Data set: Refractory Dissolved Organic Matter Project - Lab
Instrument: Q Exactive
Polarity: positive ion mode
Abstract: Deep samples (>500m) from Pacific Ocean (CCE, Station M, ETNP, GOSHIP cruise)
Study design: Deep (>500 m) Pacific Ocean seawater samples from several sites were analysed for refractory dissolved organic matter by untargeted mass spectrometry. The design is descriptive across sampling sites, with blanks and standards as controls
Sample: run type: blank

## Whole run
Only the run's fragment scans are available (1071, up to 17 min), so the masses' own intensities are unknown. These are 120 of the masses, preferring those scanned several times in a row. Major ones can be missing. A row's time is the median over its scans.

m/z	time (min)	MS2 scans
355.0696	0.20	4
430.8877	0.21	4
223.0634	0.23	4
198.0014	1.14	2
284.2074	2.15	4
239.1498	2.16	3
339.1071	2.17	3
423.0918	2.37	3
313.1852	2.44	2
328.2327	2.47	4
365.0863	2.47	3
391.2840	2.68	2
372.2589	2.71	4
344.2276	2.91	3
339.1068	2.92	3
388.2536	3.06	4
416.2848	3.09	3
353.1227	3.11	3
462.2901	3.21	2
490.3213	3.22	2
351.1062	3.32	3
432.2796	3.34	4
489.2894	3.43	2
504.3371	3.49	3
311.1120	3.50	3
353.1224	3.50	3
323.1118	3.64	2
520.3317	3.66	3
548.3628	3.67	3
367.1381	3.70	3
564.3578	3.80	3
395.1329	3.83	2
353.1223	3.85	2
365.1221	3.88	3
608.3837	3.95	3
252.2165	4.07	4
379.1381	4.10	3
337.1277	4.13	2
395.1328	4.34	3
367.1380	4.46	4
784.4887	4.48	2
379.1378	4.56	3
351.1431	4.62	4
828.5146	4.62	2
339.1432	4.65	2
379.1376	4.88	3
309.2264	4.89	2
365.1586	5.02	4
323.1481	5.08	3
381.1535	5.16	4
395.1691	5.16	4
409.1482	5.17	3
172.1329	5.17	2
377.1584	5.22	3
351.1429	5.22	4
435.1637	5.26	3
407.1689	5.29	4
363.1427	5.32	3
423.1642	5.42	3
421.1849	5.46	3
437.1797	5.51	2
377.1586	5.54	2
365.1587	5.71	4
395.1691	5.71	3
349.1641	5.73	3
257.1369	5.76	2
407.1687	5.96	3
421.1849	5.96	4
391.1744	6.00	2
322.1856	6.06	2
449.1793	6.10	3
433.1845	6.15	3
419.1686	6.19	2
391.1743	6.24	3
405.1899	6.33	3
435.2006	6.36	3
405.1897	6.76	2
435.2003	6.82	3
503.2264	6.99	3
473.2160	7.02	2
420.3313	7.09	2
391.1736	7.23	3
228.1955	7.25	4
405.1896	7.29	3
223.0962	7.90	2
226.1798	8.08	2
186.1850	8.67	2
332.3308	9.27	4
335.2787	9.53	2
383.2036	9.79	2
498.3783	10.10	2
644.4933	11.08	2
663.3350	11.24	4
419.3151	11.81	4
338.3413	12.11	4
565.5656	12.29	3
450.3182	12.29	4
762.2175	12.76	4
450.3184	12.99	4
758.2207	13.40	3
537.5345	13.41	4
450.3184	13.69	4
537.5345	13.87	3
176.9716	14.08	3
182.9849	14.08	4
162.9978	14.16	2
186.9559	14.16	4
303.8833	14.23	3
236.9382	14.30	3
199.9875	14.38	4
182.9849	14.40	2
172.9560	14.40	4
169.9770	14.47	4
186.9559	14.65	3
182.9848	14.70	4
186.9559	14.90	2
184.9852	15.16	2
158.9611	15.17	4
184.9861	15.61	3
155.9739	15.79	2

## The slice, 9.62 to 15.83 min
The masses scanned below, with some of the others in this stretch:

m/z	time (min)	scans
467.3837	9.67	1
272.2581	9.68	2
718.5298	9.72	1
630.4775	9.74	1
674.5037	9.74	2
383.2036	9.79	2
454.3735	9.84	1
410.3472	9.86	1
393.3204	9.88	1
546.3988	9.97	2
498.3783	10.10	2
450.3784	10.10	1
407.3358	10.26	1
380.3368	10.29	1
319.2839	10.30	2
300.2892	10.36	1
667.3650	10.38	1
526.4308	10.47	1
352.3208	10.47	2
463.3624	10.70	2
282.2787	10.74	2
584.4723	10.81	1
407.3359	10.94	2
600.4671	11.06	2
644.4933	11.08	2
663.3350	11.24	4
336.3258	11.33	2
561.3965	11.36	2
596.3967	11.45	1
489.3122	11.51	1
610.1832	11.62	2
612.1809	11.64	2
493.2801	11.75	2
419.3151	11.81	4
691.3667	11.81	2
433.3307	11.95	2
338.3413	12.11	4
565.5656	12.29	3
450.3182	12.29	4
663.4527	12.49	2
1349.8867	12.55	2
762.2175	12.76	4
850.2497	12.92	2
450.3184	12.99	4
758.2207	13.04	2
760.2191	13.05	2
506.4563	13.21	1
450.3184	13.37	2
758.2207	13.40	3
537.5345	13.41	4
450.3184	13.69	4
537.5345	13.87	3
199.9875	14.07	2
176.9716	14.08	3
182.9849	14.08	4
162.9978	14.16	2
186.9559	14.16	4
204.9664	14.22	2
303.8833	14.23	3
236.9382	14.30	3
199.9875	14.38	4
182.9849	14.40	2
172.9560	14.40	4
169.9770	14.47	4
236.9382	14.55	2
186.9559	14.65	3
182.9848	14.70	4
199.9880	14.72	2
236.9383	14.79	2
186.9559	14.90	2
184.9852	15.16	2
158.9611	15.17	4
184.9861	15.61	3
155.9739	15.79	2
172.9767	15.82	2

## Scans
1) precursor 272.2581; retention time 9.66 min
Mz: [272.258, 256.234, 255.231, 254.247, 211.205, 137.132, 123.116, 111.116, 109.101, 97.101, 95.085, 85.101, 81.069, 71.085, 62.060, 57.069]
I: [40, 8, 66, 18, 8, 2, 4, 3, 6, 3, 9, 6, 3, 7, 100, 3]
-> N-acylethanolamine; NAE 14:0; C16H33NO2; [M+H]+.
Peaks:
62.060 C2H8NO+
71.085 C5H11+
85.101 C6H13+ (loss of C10H21NO2)
95.085 C7H11+
109.101 C8H13+
211.205 C14H27O+ (loss of C2H7NO)
254.247 C16H32NO+ (loss of H2O)
255.231 C16H31O2+ (loss of NH3)
272.258 precursor

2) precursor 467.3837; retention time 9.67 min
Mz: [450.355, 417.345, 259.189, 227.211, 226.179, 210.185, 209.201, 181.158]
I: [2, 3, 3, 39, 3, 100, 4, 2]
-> Ion formula C27H51N2O4+; adduct and structure open. (p = 0.98).
Peaks:
209.201 C13H25N2+
210.185 C13H24NO+
227.211 C13H27N2O+

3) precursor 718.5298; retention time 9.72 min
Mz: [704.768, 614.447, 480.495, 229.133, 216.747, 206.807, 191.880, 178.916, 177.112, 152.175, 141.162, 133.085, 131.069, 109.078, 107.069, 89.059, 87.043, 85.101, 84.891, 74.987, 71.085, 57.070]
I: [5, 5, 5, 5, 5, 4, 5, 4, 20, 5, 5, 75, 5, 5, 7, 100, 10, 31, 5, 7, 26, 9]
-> C35H76NO13+; most likely C35H72O13 as [M+NH4]+. No structure assigned. (p = 0.94).
Peaks:
57.070 C4H9+
71.085 C5H11+
85.101 C6H13+
87.043 C4H7O2+
89.059 C4H9O2+
107.069 C4H11O3+
131.069 C6H11O3+
133.085 C6H13O3+
141.162 C10H21+
177.112 C8H17O4+
614.447 C30H64NO11+ (loss of C5H12O2)
Chance of each structure for C35H72O13 [M+NH4]+:
48% CCCCCCCCCCCOCCOCCOCCOCCOCCOCCOCCOCCOCCOCCOCCOCCO
52% none of these

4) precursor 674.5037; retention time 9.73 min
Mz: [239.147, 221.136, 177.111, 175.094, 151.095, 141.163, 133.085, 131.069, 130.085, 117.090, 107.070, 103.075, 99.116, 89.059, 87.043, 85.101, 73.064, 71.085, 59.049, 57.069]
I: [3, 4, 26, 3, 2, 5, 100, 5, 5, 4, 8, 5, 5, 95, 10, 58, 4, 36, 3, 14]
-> Tentatively CCCCCCCCCCCOCCOCCOCCOCCOCCOCCOCCOCCOCCOCCOCCO or a related isomer (C33H68O12, [M+NH4]+). (p = 0.65).
Peaks:
57.069 C4H9+
71.085 C5H11+
85.101 C6H13+
87.043 C4H7O2+
89.059 C4H9O2+
99.116 C7H15+
103.075 C5H11O2+
107.070 C4H11O3+
131.069 C6H11O3+
133.085 C6H13O3+
141.163 C10H21+
177.111 C8H17O4+

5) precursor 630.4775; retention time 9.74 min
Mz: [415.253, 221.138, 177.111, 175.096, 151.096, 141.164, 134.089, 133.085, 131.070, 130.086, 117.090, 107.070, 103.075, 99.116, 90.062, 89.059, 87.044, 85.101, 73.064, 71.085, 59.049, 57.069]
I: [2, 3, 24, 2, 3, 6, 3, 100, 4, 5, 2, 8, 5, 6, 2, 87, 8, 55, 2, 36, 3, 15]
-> Ion formula C31H68NO11+; adduct and structure open. (p = 1.00). Likely class: Organooxygen compounds.
Peaks:
57.069 C4H9+
71.085 C5H11+
85.101 C6H13+
87.044 C4H7O2+
89.059 C4H9O2+
99.116 C7H15+
103.075 C5H11O2+
107.070 C4H11O3+
133.085 C6H13O3+
141.164 C10H21+
177.111 C8H17O4+

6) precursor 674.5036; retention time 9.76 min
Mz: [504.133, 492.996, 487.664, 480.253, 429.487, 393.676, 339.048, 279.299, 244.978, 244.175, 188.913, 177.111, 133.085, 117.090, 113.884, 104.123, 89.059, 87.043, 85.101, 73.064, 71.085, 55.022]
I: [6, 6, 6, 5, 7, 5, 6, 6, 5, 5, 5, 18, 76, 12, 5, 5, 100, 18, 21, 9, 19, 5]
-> Tentatively CCCCCCCCCCCOCCOCCOCCOCCOCCOCCOCCOCCOCCOCCOCCO or a related isomer (C33H68O12, [M+NH4]+). (p = 0.62).
Peaks:
71.085 C5H11+
73.064 C4H9O+
85.101 C6H13+
87.043 C4H7O2+
89.059 C4H9O2+
117.090 C6H13O2+
133.085 C6H13O3+
177.111 C8H17O4+

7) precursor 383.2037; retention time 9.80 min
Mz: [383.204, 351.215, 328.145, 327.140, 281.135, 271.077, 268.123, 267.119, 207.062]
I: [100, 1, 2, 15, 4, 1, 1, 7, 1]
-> [M+Na]+ of C18H32O7, probably Tributyl citrate, CCCCOC(=O)CC(O)(CC(=O)OCCCC)C(=O)OCCCC. (p = 0.86).
Peaks:
207.062 C9H12NaO4+ (loss of C9H20O3)
267.119 C12H20NaO5+ (loss of C6H12O2)
281.135 C13H22NaO5+ (loss of C5H10O2)
327.140 C14H24NaO7+ (loss of C4H8)
383.204 precursor
Chance of each structure for C18H32O7 [M+Na]+:
86% Tributyl citrate, CCCCOC(=O)CC(O)(CC(=O)OCCCC)C(=O)OCCCC
6% tris(2-methylpropyl) 2-hydroxypropane-1,2,3-tricarboxylate, CC(C)COC(=O)CC(O)(CC(=O)OCC(C)C)C(=O)OCC(C)C
8% none of these

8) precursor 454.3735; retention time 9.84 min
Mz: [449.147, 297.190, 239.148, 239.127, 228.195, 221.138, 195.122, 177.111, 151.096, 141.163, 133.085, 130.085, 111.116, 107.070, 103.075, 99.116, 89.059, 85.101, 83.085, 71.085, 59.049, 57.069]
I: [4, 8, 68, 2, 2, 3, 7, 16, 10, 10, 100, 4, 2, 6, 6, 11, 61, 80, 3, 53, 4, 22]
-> C23H52NO7+; most likely C23H48O7 as [M+NH4]+. No structure assigned. (p = 0.97).
Peaks:
57.069 C4H9+
71.085 C5H11+
85.101 C6H13+
89.059 C4H9O2+
99.116 C7H15+
103.075 C5H11O2+
107.070 C4H11O3+
133.085 C6H13O3+
141.163 C10H21+
151.096 C6H15O4+
177.111 C8H17O4+
195.122 C8H19O5+
239.148 C10H23O6+
297.190 C13H29O7+ (loss of C10H23N)
Chance of each structure for C23H48O7 [M+NH4]+:
17% CCCCCCCCCCOCC(C)OCCOCCOCCOCCOCCO (in silico)
83% none of these

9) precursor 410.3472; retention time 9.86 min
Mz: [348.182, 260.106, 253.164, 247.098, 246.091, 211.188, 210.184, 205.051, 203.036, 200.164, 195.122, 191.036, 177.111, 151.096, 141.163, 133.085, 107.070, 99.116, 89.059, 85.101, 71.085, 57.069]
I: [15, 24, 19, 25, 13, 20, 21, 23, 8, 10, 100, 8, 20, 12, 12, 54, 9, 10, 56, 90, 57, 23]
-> Ion formula C21H48NO6+; adduct and structure open. (p = 0.98). Likely class: Organooxygen compounds.
Peaks:
57.069 C4H9+
71.085 C5H11+
85.101 C6H13+
99.116 C7H15+
107.070 C4H11O3+
141.163 C10H21+
151.096 C6H15O4+
195.122 C8H19O5+
200.164 C11H22NO2+
210.184 C13H24NO+
253.164 C11H25O6+ (loss of C10H23N)

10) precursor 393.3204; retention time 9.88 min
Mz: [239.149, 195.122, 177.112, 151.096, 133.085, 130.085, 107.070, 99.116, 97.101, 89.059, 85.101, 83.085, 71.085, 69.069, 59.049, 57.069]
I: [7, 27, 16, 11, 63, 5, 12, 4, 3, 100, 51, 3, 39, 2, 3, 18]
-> Tentatively 2-[2-[2-[2-(2-undecoxyethoxy)ethoxy]ethoxy]ethoxy]ethanol, CCCCCCCCCCCOCCOCCOCCOCCOCCO or a related isomer (C21H44O6, [M+H]+). (p = 0.70). Likely class: Organooxygen compounds.
Peaks:
57.069 C4H9+
71.085 C5H11+
85.101 C6H13+
107.070 C4H11O3+
151.096 C6H15O4+
195.122 C8H19O5+ (loss of C13H26O)
239.149 C10H23O6+ (loss of C11H22)

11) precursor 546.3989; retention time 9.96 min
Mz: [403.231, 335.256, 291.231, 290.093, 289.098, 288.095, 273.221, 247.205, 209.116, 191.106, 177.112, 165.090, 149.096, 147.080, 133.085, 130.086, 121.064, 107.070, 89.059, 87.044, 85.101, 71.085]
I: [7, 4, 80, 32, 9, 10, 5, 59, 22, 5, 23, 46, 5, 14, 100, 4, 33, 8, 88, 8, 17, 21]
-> Tentatively CCCCCCCCCc1ccc(OCCOCCOCCOCCOCCOCCOCCO)cc1 or a related isomer (C29H52O8, [M+NH4]+). (p = 0.52). Likely class: Benzene and substituted derivatives.
Peaks:
71.085 C5H11+
85.101 C6H13+
87.044 C4H7O2+
107.070 C4H11O3+
121.064 C8H9O+
147.080 C10H11O+
149.096 C10H13O+
165.090 C10H13O2+
191.106 C12H15O2+
209.116 C12H17O3+
247.205 C17H27O+
273.221 C19H29O+
291.231 C19H31O2+
403.231 C20H35O8+ (loss of C9H21N)
Chance of each structure for C29H52O8 [M+NH4]+:
22% CCCCCCCCCc1ccc(OCCOCCOCCOCCOCCOCCOCCO)cc1
18% CCCCCCC(C)(C)c1ccc(OCCOCCOCCOCCOCCOCCOCCO)cc1
60% none of these

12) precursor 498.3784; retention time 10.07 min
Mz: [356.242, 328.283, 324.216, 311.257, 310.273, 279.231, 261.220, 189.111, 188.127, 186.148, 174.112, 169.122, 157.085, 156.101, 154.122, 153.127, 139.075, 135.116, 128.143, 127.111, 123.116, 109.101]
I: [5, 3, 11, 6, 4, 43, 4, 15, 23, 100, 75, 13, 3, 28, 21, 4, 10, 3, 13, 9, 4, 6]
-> C28H52NO6+; most likely C28H51NO6 as [M+H]+. No structure assigned. (p = 0.85). Likely class: Fatty Acyls.
Peaks:
109.101 C8H13+
127.111 C8H15O+
128.143 C8H18N+
139.075 C8H11O2+
154.122 C9H16NO+
156.101 C8H14NO2+
169.122 C10H17O2+
174.112 C8H16NO3+
186.148 C10H20NO2+
188.127 C9H18NO3+
189.111 C9H17O4+
279.231 C18H31O2+
310.273 C19H36NO2+ (loss of C9H16O4)
311.257 C19H35O3+ (loss of C9H17NO3)
324.216 C18H30NO4+ (loss of C10H22O2)
356.242 C19H34NO5+ (loss of C9H18O)

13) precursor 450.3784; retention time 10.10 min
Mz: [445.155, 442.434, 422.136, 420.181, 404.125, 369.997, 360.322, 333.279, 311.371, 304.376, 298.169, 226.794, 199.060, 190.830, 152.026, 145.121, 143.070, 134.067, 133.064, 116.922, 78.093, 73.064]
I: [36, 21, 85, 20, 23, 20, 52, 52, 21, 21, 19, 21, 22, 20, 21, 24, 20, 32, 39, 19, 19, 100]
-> Tentative composition C24H52NO6+. Another ion of the same compound would help confirm this.

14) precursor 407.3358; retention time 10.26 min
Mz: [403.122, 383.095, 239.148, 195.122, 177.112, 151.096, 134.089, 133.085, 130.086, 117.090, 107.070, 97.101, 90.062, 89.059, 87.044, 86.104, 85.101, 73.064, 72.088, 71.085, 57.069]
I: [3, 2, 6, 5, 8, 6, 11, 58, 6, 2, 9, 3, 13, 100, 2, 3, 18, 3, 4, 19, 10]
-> Formula C22H46O6, ion [M+H]+. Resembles Laureth-5 (CCCCCCCCCCCCOCCOCCOCCOCCOCCO) but not peak for peak; possibly an isomer. Chain isomers are possible.
Peaks:
57.069 C4H9+
71.085 C5H11+
73.064 C4H9O+
85.101 C6H13+
87.044 C4H7O2+
97.101 C7H13+
117.090 C6H13O2+
151.096 C6H15O4+
195.122 C8H19O5+
239.148 C10H23O6+ (loss of C12H24)

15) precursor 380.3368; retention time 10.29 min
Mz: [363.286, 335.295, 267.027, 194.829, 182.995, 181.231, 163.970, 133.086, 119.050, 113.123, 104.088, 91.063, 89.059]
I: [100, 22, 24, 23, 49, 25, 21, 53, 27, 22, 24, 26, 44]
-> Fragments with one fitting formula: 133.086 C6H13O3+, 89.059 C4H9O2+. Possible markers: 133.086 (polyethylene glycol unit), 89.059 (polyethylene glycol unit). No confident formula. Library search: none.

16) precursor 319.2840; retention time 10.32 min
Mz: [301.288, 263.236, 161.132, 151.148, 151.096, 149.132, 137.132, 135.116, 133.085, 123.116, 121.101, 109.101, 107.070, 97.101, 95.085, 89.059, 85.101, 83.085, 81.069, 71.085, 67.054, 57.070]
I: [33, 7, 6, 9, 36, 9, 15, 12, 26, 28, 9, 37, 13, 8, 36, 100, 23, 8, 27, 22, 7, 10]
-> Tentatively Triethylene Glycol Monododecyl Ether, CCCCCCCCCCCCOCCOCCOCCO or a related isomer (C18H38O4, [M+H]+). (p = 0.50).
Peaks:
57.070 C4H9+
67.054 C5H7+
71.085 C5H11+
81.069 C6H9+
83.085 C6H11+
85.101 C6H13+
95.085 C7H11+
97.101 C7H13+
107.070 C4H11O3+
109.101 C8H13+
121.101 C9H13+
123.116 C9H15+
135.116 C10H15+
137.132 C10H17+
149.132 C11H17+
151.096 C6H15O4+ (loss of C12H24)
151.148 C11H19+
161.132 C12H17+
Chance of each structure for C18H38O4 [M+H]+:
21% Triethylene Glycol Monododecyl Ether, CCCCCCCCCCCCOCCOCCOCCO
79% none of these

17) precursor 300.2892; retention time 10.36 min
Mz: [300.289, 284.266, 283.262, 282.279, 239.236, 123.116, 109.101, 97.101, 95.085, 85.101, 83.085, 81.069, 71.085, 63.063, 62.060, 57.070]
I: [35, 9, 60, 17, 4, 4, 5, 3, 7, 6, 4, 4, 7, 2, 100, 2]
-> [M+H]+ of Palmitoylethanolamide (C18H37NO2); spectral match. C(CCCCCCCCC)CCCCCC(=O)NCCO Chain isomers are possible.
Peaks:
57.070 C4H9+
62.060 C2H8NO+
71.085 C5H11+
81.069 C6H9+
83.085 C6H11+
85.101 C6H13+
95.085 C7H11+
97.101 C7H13+
109.101 C8H13+
123.116 C9H15+
282.279 C18H36NO+ (loss of H2O)
283.262 C18H35O2+ (loss of NH3)
300.289 precursor

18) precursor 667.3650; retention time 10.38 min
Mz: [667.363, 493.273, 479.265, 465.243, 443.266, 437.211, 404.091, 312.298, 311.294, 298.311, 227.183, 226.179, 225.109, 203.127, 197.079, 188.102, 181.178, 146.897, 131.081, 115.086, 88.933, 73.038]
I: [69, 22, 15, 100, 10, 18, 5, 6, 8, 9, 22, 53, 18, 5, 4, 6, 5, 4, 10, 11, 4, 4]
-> Ion formula C33H56NaO12+; adduct and structure open. A better scan would help confirm this.

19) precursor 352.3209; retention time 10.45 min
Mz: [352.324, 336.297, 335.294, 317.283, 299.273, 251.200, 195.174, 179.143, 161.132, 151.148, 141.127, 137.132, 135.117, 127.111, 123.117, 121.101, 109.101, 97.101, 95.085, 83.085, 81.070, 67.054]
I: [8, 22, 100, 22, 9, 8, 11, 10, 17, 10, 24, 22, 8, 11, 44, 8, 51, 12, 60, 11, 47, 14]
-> A weak lead: FA 22:3, C22H38O2, [M+NH4]+. (p = 0.54).
Peaks:
67.054 C5H7+
81.070 C6H9+
83.085 C6H11+
95.085 C7H11+
97.101 C7H13+
109.101 C8H13+
121.101 C9H13+
123.117 C9H15+
127.111 C8H15O+
135.117 C10H15+
137.132 C10H17+
141.127 C9H17O+
151.148 C11H19+
161.132 C12H17+
179.143 C12H19O+ (loss of C10H23NO)
195.174 C13H23O+ (loss of C9H19NO)
251.200 C16H27O2+ (loss of C6H15N)
299.273 C22H35+ (loss of 2 H2O + NH3)
317.283 C22H37O+ (loss of H2O + NH3)
335.294 C22H39O2+ (loss of NH3)

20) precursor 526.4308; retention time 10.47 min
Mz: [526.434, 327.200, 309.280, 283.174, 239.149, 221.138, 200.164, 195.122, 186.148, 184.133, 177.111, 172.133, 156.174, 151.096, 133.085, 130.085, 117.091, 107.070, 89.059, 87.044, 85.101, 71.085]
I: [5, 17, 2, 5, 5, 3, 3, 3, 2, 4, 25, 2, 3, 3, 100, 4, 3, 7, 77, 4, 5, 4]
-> C27H60NO8+; most likely C27H56O8 as [M+NH4]+. No structure assigned. (p = 0.97).
Peaks:
71.085 C5H11+
85.101 C6H13+
87.044 C4H7O2+
107.070 C4H11O3+
239.149 C10H23O6+
283.174 C12H27O7+
327.200 C14H31O8+ (loss of C13H29N)
526.434 precursor
Chance of each structure for C27H56O8 [M+NH4]+:
19% CCCCCCCCCCCCCOCCOCCOCCOCCOCCOCCOCCO
10% CCCCCCCCCCCC(C)OCCOCCOCCOCCOCCOCCOCCO (in silico)
71% none of these

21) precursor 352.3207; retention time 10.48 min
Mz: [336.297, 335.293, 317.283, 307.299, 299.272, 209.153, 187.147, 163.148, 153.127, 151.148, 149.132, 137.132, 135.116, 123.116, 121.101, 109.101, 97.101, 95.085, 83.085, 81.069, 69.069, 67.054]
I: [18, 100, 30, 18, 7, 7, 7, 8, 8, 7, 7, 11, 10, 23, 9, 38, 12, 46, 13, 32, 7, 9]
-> Ion formula C22H42NO2+; adduct and structure open. (p = 0.99).
Peaks:
67.054 C5H7+
69.069 C5H9+
81.069 C6H9+
83.085 C6H11+
95.085 C7H11+
97.101 C7H13+
109.101 C8H13+
121.101 C9H13+
123.116 C9H15+
135.116 C10H15+
137.132 C10H17+
149.132 C11H17+
151.148 C11H19+
153.127 C10H17O+ (loss of C12H25NO)
163.148 C12H19+ (loss of C10H23NO2)
187.147 C14H19+
209.153 C13H21O2+ (loss of C9H21N)
299.272 C22H35+ (loss of 2 H2O + NH3)
307.299 C21H39O+ (loss of CH3NO)
317.283 C22H37O+ (loss of H2O + NH3)
335.293 C22H39O2+ (loss of NH3)

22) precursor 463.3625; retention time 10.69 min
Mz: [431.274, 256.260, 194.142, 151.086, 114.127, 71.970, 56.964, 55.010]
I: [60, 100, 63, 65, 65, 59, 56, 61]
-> Tentative composition C25H51O7+. A better scan would help confirm this.

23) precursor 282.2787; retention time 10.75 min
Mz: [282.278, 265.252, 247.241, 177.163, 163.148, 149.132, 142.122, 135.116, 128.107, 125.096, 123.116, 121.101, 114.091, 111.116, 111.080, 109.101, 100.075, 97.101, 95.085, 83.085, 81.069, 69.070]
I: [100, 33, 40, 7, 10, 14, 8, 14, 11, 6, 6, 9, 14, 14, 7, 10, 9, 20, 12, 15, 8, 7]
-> A weak lead: FA 18:1 amide, C18H35NO, [M+H]+. (p = 0.51).
Peaks:
69.070 C5H9+
81.069 C6H9+
83.085 C6H11+ (loss of C12H25NO)
95.085 C7H11+ (loss of C11H25NO)
97.101 C7H13+ (loss of C11H23NO)
100.075 C5H10NO+ (loss of C13H26)
109.101 C8H13+ (loss of C10H23NO)
111.080 C7H11O+ (loss of C11H25N)
111.116 C8H15+ (loss of C10H21NO)
114.091 C6H12NO+ (loss of C12H24)
121.101 C9H13+
123.116 C9H15+ (loss of C9H21NO)
125.096 C8H13O+ (loss of C10H23N)
128.107 C7H14NO+ (loss of C11H22)
135.116 C10H15+
142.122 C8H16NO+ (loss of C10H20)
149.132 C11H17+
247.241 C18H31+ (loss of H2O + NH3)
265.252 C18H33O+ (loss of NH3)
282.278 precursor

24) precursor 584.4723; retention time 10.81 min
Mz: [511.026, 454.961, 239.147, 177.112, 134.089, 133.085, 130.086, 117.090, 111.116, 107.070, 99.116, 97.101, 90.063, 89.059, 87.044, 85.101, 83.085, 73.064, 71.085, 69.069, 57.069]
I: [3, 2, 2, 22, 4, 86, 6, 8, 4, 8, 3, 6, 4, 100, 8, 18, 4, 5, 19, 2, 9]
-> Ion formula C30H66NO9+; adduct and structure open. (p = 0.97).
Peaks:
57.069 C4H9+
71.085 C5H11+
73.064 C4H9O+
83.085 C6H11+
85.101 C6H13+
87.044 C4H7O2+
89.059 C4H9O2+
97.101 C7H13+
107.070 C4H11O3+
117.090 C6H13O2+
133.085 C6H13O3+
177.112 C8H17O4+

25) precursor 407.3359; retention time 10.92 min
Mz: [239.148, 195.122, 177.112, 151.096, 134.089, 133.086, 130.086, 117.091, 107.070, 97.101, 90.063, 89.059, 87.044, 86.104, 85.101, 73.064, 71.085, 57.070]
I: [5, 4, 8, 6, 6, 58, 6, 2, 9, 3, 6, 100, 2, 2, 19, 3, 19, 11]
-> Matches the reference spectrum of Laureth-5. Formula C22H46O6, ion [M+H]+, structure CCCCCCCCCCCCOCCOCCOCCOCCOCCO. Chain, branch and double-bond positions are not determined.
Peaks:
57.070 C4H9+
71.085 C5H11+
73.064 C4H9O+
85.101 C6H13+
87.044 C4H7O2+
97.101 C7H13+
117.091 C6H13O2+
151.096 C6H15O4+
195.122 C8H19O5+
239.148 C10H23O6+ (loss of C12H24)

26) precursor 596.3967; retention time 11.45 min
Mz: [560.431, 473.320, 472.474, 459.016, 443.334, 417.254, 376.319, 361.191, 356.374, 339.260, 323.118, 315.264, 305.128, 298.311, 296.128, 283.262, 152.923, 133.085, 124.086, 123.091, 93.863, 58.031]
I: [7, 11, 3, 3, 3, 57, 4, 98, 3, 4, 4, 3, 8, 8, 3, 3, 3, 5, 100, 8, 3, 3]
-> Fragments with one fitting formula: 133.085 C6H13O3+, 124.086 C6H10N3+, 123.091 C7H11N2+. No confident formula. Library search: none.

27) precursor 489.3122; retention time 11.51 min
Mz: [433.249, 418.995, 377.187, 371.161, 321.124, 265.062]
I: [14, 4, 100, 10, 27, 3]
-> C29H46O4P+; most likely C29H45O4P as [M+H]+. No structure assigned. (p = 0.92).
Peaks:
321.124 C17H22O4P+ (loss of C12H24)
377.187 C21H30O4P+ (loss of C8H16)
433.249 C25H38O4P+ (loss of C4H8)
Chance of each structure for C29H45O4P [M+H]+:
37% bis(2,4-ditert-butylphenyl) methyl phosphate, COP(=O)(Oc1ccc(C(C)(C)C)cc1C(C)(C)C)Oc1ccc(C(C)(C)C)cc1C(C)(C)C
63% none of these

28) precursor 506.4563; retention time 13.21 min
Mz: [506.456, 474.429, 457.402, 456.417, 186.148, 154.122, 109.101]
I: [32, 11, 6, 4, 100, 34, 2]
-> Ion formula C32H60NO3+; adduct and structure open. (p = 0.99).
Peaks:
154.122 C9H16NO+
186.148 C10H20NO2+
457.402 C31H53O2+
474.429 C31H56NO2+ (loss of CH4O)
506.456 precursor

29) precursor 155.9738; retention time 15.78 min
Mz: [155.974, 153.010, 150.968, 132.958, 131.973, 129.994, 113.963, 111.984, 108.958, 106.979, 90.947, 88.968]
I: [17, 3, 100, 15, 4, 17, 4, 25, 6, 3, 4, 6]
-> Reads as inorganic or metal-containing ion. (p = 0.80)

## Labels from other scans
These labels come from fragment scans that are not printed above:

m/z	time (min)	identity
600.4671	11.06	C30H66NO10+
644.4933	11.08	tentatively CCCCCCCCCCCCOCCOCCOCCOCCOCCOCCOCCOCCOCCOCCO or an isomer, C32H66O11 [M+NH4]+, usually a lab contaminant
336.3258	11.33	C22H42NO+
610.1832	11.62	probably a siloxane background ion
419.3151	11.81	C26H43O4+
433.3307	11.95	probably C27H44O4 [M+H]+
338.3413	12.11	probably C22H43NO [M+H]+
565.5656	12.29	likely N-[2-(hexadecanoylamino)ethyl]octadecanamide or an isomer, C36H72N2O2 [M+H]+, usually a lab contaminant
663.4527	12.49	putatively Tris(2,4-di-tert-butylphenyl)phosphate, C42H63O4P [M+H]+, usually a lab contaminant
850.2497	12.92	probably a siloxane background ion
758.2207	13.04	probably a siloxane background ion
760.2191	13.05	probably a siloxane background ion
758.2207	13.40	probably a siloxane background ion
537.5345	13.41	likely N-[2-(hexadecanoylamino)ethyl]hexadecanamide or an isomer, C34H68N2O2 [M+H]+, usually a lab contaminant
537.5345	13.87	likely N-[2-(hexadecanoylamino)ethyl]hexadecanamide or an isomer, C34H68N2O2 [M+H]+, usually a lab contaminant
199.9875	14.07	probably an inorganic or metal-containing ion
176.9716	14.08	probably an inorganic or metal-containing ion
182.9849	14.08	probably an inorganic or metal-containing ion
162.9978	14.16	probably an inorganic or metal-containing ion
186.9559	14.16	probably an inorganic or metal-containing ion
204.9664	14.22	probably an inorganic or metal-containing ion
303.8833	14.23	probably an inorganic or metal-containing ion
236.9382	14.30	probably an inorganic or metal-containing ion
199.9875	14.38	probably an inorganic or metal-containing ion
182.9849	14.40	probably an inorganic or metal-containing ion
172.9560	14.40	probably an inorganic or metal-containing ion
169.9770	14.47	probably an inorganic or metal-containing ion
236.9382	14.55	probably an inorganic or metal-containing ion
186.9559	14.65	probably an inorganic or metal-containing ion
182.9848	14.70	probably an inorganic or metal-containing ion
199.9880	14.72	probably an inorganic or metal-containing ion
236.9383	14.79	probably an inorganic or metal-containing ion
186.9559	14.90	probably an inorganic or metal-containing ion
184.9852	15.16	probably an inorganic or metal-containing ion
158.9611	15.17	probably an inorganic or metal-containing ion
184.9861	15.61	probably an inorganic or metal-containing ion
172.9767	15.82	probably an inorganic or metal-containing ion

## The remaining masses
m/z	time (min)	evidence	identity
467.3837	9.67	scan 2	C27H51N2O4+
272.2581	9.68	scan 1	NAE 14:0, C16H33NO2 [M+H]+
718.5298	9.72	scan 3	probably C35H72O13 [M+NH4]+, in a PEG-type series, so probably a contaminant
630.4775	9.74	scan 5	C31H68NO11+, in a PEG-type series, so probably a contaminant
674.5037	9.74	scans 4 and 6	tentatively CCCCCCCCCCCOCCOCCOCCOCCOCCOCCOCCOCCOCCOCCOCCO or an isomer, C33H68O12 [M+NH4]+, usually a lab contaminant
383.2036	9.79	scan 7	likely Tributyl citrate, C18H32O7 [M+Na]+, usually a lab contaminant
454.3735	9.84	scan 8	probably C23H48O7 [M+NH4]+
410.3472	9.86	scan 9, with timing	probably [M+NH4]+ of the molecule that gives 393.3204 (C21H44O6), usually a lab contaminant
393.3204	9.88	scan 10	tentatively 2-[2-[2-[2-(2-undecoxyethoxy)ethoxy]ethoxy]ethoxy]ethanol or an isomer, C21H44O6 [M+H]+, usually a lab contaminant
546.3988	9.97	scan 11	tentatively CCCCCCCCCc1ccc(OCCOCCOCCOCCOCCOCCOCCO)cc1 or an isomer, C29H52O8 [M+NH4]+, usually a lab contaminant
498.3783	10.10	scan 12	probably C28H51NO6 [M+H]+
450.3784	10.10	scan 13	tentatively C24H52NO6+
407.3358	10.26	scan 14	tentatively Laureth-5 or an isomer, C22H46O6 [M+H]+, usually a lab contaminant
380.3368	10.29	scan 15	unlabelled
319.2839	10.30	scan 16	tentatively Triethylene Glycol Monododecyl Ether or an isomer, C18H38O4 [M+H]+, usually a lab contaminant
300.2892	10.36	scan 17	putatively Palmitoylethanolamide or an isomer, C18H37NO2 [M+H]+
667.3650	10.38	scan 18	probably C33H56NaO12+
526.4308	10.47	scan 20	probably C27H56O8 [M+NH4]+
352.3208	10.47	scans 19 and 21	tentatively FA 22:3, C22H38O2 [M+NH4]+
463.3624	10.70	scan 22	tentatively C25H51O7+
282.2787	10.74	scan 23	tentatively FA 18:1 amide, C18H35NO [M+H]+, usually a lab contaminant
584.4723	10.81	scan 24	C30H66NO9+
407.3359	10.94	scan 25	putatively Laureth-5 or an isomer, C22H46O6 [M+H]+, usually a lab contaminant
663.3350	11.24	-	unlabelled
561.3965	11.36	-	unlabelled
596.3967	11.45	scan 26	unlabelled
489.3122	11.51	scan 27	probably C29H45O4P [M+H]+
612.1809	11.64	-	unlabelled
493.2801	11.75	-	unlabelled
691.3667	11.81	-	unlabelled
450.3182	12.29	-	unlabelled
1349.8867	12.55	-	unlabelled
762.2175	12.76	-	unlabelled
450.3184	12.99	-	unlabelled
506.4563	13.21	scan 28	C32H60NO3+
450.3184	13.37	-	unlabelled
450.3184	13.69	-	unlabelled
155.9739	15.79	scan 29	probably an inorganic or metal-containing ion

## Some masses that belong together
- At 9.88 min, 2 masses probably come from one molecule, tentatively 2-[2-[2-[2-(2-undecoxyethoxy)ethoxy]ethoxy]ethoxy]ethanol or an isomer (C21H44O6), usually a lab contaminant: 393.3204 [M+H]+ and 410.3472 [M+NH4]+.